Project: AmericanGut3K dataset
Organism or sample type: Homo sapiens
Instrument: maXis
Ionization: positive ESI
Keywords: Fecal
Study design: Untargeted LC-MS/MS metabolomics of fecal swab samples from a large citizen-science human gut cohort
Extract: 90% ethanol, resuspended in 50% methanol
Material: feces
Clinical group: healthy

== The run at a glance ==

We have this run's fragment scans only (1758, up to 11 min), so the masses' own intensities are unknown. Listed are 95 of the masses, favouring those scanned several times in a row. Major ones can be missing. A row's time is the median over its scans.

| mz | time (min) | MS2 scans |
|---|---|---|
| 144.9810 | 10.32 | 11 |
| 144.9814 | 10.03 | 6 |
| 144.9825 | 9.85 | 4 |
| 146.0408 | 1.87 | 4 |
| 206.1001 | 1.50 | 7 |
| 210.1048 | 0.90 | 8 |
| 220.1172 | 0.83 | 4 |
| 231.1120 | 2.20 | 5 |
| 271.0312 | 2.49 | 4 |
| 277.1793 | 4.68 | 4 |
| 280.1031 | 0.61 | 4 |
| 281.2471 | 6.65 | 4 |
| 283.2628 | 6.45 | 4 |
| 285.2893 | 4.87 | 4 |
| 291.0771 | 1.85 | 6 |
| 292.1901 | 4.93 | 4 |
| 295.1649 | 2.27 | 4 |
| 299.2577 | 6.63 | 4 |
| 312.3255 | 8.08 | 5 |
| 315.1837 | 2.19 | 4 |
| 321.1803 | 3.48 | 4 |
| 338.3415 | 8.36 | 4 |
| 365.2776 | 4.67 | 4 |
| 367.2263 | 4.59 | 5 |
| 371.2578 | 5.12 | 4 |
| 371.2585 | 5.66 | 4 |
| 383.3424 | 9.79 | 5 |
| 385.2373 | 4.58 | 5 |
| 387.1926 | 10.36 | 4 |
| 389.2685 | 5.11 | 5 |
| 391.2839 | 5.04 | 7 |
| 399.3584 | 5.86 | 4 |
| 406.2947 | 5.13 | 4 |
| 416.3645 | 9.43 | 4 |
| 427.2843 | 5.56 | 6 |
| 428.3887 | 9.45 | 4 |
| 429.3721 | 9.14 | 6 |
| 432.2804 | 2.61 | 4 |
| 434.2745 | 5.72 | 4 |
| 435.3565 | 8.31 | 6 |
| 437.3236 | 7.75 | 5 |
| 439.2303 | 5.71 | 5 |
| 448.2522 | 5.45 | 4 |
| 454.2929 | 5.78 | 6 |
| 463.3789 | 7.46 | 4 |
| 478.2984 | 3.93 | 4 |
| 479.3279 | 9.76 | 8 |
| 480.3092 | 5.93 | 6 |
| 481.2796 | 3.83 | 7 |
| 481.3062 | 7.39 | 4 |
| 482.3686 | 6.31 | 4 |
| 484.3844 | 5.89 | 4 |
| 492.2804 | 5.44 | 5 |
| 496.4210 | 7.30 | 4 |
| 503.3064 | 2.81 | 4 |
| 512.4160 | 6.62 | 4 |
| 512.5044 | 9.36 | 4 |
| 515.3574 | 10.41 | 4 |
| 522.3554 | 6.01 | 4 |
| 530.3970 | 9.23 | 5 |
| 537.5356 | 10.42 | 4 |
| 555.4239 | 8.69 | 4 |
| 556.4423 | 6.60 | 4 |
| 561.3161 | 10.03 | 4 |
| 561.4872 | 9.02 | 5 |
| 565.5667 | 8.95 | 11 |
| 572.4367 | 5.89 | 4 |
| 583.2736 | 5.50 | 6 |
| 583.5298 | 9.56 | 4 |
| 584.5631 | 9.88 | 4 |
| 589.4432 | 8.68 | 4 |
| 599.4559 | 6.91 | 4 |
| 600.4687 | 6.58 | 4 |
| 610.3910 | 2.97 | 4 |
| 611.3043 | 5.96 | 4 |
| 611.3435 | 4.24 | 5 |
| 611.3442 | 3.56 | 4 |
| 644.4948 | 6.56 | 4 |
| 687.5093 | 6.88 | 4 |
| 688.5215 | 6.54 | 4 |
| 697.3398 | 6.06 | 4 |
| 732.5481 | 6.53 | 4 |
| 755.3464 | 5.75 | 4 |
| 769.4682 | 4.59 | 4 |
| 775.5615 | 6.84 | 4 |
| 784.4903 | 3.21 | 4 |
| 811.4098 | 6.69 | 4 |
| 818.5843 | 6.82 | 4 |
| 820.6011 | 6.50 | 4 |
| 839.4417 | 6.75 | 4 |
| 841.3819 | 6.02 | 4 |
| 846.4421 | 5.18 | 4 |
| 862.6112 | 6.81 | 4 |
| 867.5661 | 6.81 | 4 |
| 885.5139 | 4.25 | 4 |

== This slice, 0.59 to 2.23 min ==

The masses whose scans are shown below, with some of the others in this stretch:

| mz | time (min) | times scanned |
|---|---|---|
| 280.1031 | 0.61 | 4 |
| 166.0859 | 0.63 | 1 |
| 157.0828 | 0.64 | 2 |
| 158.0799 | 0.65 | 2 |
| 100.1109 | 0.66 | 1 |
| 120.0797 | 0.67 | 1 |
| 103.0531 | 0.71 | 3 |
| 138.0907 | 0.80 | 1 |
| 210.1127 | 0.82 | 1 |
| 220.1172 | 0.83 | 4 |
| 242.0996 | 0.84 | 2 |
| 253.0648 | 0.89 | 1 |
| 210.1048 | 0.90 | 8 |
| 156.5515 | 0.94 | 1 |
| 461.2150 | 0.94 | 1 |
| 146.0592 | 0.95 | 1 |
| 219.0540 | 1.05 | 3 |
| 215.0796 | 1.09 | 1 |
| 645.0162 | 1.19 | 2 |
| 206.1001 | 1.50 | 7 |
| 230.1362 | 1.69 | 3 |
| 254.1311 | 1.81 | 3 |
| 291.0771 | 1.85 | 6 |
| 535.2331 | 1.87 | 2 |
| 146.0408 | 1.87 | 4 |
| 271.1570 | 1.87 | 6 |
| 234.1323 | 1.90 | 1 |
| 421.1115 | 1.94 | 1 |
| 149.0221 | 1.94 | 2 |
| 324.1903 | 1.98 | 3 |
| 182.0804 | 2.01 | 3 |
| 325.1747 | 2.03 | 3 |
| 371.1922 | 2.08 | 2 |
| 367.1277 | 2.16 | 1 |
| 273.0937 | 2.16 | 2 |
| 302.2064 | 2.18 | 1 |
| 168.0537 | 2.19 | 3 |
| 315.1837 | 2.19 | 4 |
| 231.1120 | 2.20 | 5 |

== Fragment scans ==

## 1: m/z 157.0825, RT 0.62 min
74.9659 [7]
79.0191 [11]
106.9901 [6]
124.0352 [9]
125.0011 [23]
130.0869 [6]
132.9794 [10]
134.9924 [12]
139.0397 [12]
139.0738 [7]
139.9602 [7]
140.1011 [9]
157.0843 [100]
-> Ion formula probably C6H14NaO3+. This spectrum alone may not be enough to confirm it.

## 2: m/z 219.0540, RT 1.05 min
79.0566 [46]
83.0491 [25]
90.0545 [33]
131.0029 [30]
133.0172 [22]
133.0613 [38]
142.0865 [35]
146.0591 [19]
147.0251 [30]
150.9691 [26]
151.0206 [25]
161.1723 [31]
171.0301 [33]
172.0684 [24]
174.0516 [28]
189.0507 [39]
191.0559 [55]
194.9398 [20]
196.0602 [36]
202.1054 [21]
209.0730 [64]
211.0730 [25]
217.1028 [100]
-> Fragments with one fitting formula: 142.0865 C7H12NO2+, 90.0545 C3H8NO2+.

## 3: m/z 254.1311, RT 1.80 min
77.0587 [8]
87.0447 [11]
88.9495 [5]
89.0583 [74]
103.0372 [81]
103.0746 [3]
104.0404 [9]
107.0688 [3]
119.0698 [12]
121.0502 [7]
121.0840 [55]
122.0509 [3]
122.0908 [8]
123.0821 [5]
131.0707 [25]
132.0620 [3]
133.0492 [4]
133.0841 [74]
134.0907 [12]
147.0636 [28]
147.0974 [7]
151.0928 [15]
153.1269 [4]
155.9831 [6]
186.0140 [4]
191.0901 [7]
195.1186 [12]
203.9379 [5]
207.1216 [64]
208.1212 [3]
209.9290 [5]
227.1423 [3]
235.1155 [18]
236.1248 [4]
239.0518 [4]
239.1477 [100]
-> Reads as magnesium adduct ion (MgC8H21N3O3Na+). Confidence 0.52.

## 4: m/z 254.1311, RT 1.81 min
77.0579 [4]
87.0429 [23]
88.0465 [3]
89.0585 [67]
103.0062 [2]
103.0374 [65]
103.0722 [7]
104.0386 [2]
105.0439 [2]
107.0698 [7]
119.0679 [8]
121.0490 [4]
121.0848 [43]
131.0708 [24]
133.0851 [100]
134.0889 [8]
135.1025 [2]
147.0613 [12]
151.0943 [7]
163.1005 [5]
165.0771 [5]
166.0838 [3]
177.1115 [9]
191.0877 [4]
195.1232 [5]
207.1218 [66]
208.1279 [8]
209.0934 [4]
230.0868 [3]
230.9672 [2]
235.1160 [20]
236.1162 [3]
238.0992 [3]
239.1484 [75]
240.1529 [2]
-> No annotation.

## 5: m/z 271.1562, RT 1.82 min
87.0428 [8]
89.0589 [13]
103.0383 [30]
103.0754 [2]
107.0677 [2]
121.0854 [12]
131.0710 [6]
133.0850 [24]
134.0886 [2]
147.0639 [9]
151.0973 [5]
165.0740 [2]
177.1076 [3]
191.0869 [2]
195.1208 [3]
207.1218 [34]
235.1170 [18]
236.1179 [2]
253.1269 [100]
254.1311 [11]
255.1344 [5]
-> Fragments with one fitting formula: 131.0710 C6H11O3+, 121.0854 C5H13O3+.

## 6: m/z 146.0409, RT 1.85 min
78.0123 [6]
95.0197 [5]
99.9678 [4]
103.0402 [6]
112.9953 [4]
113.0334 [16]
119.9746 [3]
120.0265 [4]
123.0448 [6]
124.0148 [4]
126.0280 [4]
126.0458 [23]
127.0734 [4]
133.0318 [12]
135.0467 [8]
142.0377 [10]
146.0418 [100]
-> No confident match or formula.

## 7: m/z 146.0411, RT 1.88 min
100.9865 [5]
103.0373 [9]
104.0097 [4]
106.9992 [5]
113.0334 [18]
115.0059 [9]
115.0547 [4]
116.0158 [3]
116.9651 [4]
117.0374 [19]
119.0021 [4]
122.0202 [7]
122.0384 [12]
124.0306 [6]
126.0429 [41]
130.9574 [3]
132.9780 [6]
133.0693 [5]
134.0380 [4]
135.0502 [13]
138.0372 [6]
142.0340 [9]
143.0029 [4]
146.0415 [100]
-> Unassigned.

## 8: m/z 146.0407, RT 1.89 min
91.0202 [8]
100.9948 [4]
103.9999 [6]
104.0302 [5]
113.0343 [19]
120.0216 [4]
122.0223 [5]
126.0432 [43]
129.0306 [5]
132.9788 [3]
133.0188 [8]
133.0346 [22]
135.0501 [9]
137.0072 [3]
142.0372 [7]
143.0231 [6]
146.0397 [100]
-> Mass differences fit C2H2O to 104.0302.

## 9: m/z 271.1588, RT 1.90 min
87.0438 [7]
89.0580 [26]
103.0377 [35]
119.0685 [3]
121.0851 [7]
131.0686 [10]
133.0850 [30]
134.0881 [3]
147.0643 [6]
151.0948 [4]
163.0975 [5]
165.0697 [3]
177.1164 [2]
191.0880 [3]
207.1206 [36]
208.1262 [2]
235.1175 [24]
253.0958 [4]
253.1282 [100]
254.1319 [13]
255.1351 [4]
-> Not annotated.

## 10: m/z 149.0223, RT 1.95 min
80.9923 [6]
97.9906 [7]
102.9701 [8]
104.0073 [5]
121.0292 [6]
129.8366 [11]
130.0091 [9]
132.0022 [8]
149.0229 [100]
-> Ion formula probably C8H5O3+. This scan alone may not settle the call.

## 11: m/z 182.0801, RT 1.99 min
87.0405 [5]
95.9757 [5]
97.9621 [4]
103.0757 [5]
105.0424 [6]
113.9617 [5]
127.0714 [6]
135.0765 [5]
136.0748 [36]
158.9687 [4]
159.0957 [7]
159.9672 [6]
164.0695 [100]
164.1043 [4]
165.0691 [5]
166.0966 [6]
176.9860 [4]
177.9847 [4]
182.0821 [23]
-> C9H12NO3+; most likely C9H11NO3 as [M+H]+. No structure assigned. This scan alone may not settle the call. Confidence 0.78.
Fragment ions:
- m/z 136.0748 C8H10NO+ (loss of CH2O2)
- m/z 164.0695 C9H10NO2+ (loss of H2O)
- m/z 182.0821 C9H12NO3+ precursor

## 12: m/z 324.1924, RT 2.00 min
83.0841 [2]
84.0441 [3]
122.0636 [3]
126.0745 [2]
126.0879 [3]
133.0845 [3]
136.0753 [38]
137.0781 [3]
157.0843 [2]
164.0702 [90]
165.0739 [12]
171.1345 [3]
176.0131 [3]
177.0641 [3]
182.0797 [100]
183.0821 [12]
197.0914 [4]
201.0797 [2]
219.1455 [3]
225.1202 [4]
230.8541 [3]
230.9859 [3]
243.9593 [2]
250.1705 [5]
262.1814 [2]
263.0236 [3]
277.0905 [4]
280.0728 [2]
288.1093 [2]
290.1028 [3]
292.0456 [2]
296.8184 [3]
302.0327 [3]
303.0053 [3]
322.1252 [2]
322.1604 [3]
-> Ion formula probably C16H26N3O4+. Confidence 0.76.
Fragment ions:
- m/z 136.0753 C8H10NO+ (loss of C8H16N2O3)
- m/z 164.0702 C9H10NO2+ (loss of C7H16N2O2)
- m/z 182.0797 C9H12NO3+ (loss of C7H14N2O)

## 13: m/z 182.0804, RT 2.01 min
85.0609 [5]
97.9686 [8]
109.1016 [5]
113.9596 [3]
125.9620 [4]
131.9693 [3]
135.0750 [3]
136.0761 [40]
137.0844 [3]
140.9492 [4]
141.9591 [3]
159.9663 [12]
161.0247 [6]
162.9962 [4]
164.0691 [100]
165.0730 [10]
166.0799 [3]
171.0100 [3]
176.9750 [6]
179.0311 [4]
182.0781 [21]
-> The ion is C9H12NO3+. This scan alone may not settle the call.

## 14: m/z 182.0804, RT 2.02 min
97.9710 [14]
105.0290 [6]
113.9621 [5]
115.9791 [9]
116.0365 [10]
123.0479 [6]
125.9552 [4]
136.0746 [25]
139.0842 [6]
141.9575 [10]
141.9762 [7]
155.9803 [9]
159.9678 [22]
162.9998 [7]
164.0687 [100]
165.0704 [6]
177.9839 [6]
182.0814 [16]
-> The ion is C9H12NO3+. This scan alone may not settle the call.

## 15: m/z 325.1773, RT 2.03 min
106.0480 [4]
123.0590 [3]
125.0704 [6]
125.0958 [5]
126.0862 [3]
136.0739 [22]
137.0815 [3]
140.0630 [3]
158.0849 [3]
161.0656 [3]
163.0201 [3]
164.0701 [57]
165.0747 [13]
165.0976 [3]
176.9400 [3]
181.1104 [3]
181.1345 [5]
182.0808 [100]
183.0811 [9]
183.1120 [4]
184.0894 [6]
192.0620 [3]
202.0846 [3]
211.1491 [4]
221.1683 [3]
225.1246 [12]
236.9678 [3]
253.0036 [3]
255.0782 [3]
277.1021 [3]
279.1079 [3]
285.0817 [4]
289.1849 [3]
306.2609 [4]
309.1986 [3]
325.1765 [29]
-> Ion formula probably C16H25N2O5+. This scan alone may not settle the call. Confidence 0.59.
Fragment ions:
- m/z 125.0704 C6H9N2O+
- m/z 125.0958 C8H13O+
- m/z 164.0701 C9H10NO2+ (loss of C7H15NO3)
- m/z 182.0808 C9H12NO3+ (loss of C7H13NO2)
- m/z 183.0811 C13H11O+
- m/z 325.1765 C16H25N2O5+ precursor

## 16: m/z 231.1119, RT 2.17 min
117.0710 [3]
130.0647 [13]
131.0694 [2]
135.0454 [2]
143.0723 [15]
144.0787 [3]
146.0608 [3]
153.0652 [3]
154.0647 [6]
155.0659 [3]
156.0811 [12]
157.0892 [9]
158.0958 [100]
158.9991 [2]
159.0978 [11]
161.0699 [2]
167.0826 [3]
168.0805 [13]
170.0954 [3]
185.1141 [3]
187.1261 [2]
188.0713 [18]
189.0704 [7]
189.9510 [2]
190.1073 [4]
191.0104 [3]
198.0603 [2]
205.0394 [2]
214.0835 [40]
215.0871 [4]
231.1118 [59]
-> [M+H]+ of C13H14N2O2, probably Tetrahydroharman-3-carboxylic acid, CC1NC(C(=O)O)Cc2c1[nH]c1ccccc21. Confidence 0.72.
Candidates for C13H14N2O2 [M+H]+, with the chance of each:
- Tetrahydroharman-3-carboxylic acid, CC1NC(C(=O)O)Cc2c1[nH]c1ccccc21 0.72
- something else 0.28
Fragment ions:
- m/z 130.0647 C9H8N+ indolylmethyl (quinolinium)
- m/z 143.0723 C10H9N+•
- m/z 154.0647 C11H8N+ (loss of C2H7NO2)
- m/z 156.0811 C11H10N+ (loss of C2H5NO2)
- m/z 158.0958 C11H12N+ (loss of C2H3NO2)
- m/z 168.0805 C12H10N+ (loss of CH5NO2)
- m/z 188.0713 C11H10NO2+ (loss of C2H5N)
- m/z 231.1118 C13H15N2O2+ precursor

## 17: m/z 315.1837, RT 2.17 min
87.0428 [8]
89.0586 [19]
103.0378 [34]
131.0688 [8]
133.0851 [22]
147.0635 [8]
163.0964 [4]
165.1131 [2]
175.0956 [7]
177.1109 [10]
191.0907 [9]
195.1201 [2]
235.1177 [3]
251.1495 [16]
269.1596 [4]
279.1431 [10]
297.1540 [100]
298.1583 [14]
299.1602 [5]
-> Reads as magnesium adduct ion (MgC15H31O3S+). Confidence 0.50.

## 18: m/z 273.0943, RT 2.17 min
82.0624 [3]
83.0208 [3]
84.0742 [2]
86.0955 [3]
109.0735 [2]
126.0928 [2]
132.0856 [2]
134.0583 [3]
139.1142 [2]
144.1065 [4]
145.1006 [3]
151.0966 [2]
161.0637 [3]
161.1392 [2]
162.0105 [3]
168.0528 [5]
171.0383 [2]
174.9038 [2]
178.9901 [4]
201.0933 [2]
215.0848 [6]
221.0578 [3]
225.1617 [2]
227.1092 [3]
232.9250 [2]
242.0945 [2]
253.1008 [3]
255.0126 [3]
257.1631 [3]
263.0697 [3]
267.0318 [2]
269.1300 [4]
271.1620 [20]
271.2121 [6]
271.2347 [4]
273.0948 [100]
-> Fragments with one fitting formula: 161.1392 C6H17N4O+, 145.1006 C11H13+, 86.0955 C5H12N+.

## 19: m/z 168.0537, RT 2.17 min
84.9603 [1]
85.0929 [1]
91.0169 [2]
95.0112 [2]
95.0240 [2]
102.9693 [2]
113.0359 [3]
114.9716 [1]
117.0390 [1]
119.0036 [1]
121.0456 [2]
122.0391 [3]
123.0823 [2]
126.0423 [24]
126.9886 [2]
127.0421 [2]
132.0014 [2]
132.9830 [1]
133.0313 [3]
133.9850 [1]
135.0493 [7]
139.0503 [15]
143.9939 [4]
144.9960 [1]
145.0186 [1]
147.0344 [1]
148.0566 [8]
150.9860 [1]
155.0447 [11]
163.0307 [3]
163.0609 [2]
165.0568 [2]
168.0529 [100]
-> Mass differences fit C2H2O to 126.0423. Fragments with one fitting formula: 155.0447 C6H7N2O3+, 95.0240 C4H3N2O+.

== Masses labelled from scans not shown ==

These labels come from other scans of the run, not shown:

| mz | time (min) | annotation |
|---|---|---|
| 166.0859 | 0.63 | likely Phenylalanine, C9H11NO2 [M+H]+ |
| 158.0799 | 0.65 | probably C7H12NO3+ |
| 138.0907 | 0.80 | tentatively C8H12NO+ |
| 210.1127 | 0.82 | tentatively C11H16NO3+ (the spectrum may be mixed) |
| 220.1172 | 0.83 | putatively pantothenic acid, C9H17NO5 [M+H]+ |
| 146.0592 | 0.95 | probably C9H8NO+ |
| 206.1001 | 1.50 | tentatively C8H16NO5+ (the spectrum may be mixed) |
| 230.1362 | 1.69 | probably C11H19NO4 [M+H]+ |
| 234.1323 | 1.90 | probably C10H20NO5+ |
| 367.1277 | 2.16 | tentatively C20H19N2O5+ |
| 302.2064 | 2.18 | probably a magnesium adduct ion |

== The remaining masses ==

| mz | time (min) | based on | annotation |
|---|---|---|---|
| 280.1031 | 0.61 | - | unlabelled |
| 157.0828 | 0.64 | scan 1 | tentatively C6H14NaO3+ |
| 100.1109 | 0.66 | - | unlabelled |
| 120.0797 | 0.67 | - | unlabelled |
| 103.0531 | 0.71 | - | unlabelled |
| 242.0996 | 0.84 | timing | probably [M+Na]+ of the molecule that gives 220.1172 (putatively pantothenic acid) |
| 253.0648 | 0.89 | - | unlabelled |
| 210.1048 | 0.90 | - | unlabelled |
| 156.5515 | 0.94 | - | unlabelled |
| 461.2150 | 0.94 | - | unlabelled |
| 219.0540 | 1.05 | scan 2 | unlabelled |
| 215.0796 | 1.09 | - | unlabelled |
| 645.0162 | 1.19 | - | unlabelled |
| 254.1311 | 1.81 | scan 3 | probably a magnesium adduct ion |
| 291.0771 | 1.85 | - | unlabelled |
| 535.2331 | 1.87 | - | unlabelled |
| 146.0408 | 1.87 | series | likely an ethoxylated polymer, one of a series 44.026 Da apart in neutral mass |
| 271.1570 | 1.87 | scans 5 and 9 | unlabelled |
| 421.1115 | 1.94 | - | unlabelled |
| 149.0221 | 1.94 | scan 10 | tentatively C8H5O3+ |
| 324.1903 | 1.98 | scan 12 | tentatively C16H26N3O4+ |
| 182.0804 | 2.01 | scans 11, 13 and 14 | probably C9H11NO3 [M+H]+ |
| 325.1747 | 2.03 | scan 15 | tentatively C16H25N2O5+ |
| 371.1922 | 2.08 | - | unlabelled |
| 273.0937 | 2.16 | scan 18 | unlabelled |
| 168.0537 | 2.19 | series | likely an ethoxylated polymer, one of a series 44.026 Da apart in neutral mass |
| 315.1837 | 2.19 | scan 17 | probably a magnesium adduct ion |
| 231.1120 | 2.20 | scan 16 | likely Tetrahydroharman-3-carboxylic acid, C13H14N2O2 [M+H]+ |

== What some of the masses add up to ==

- At 0.83 min, 2 masses probably come from one molecule, putatively pantothenic acid (C9H17NO5): 220.1172 [M+H]+ and 242.0996 [M+Na]+.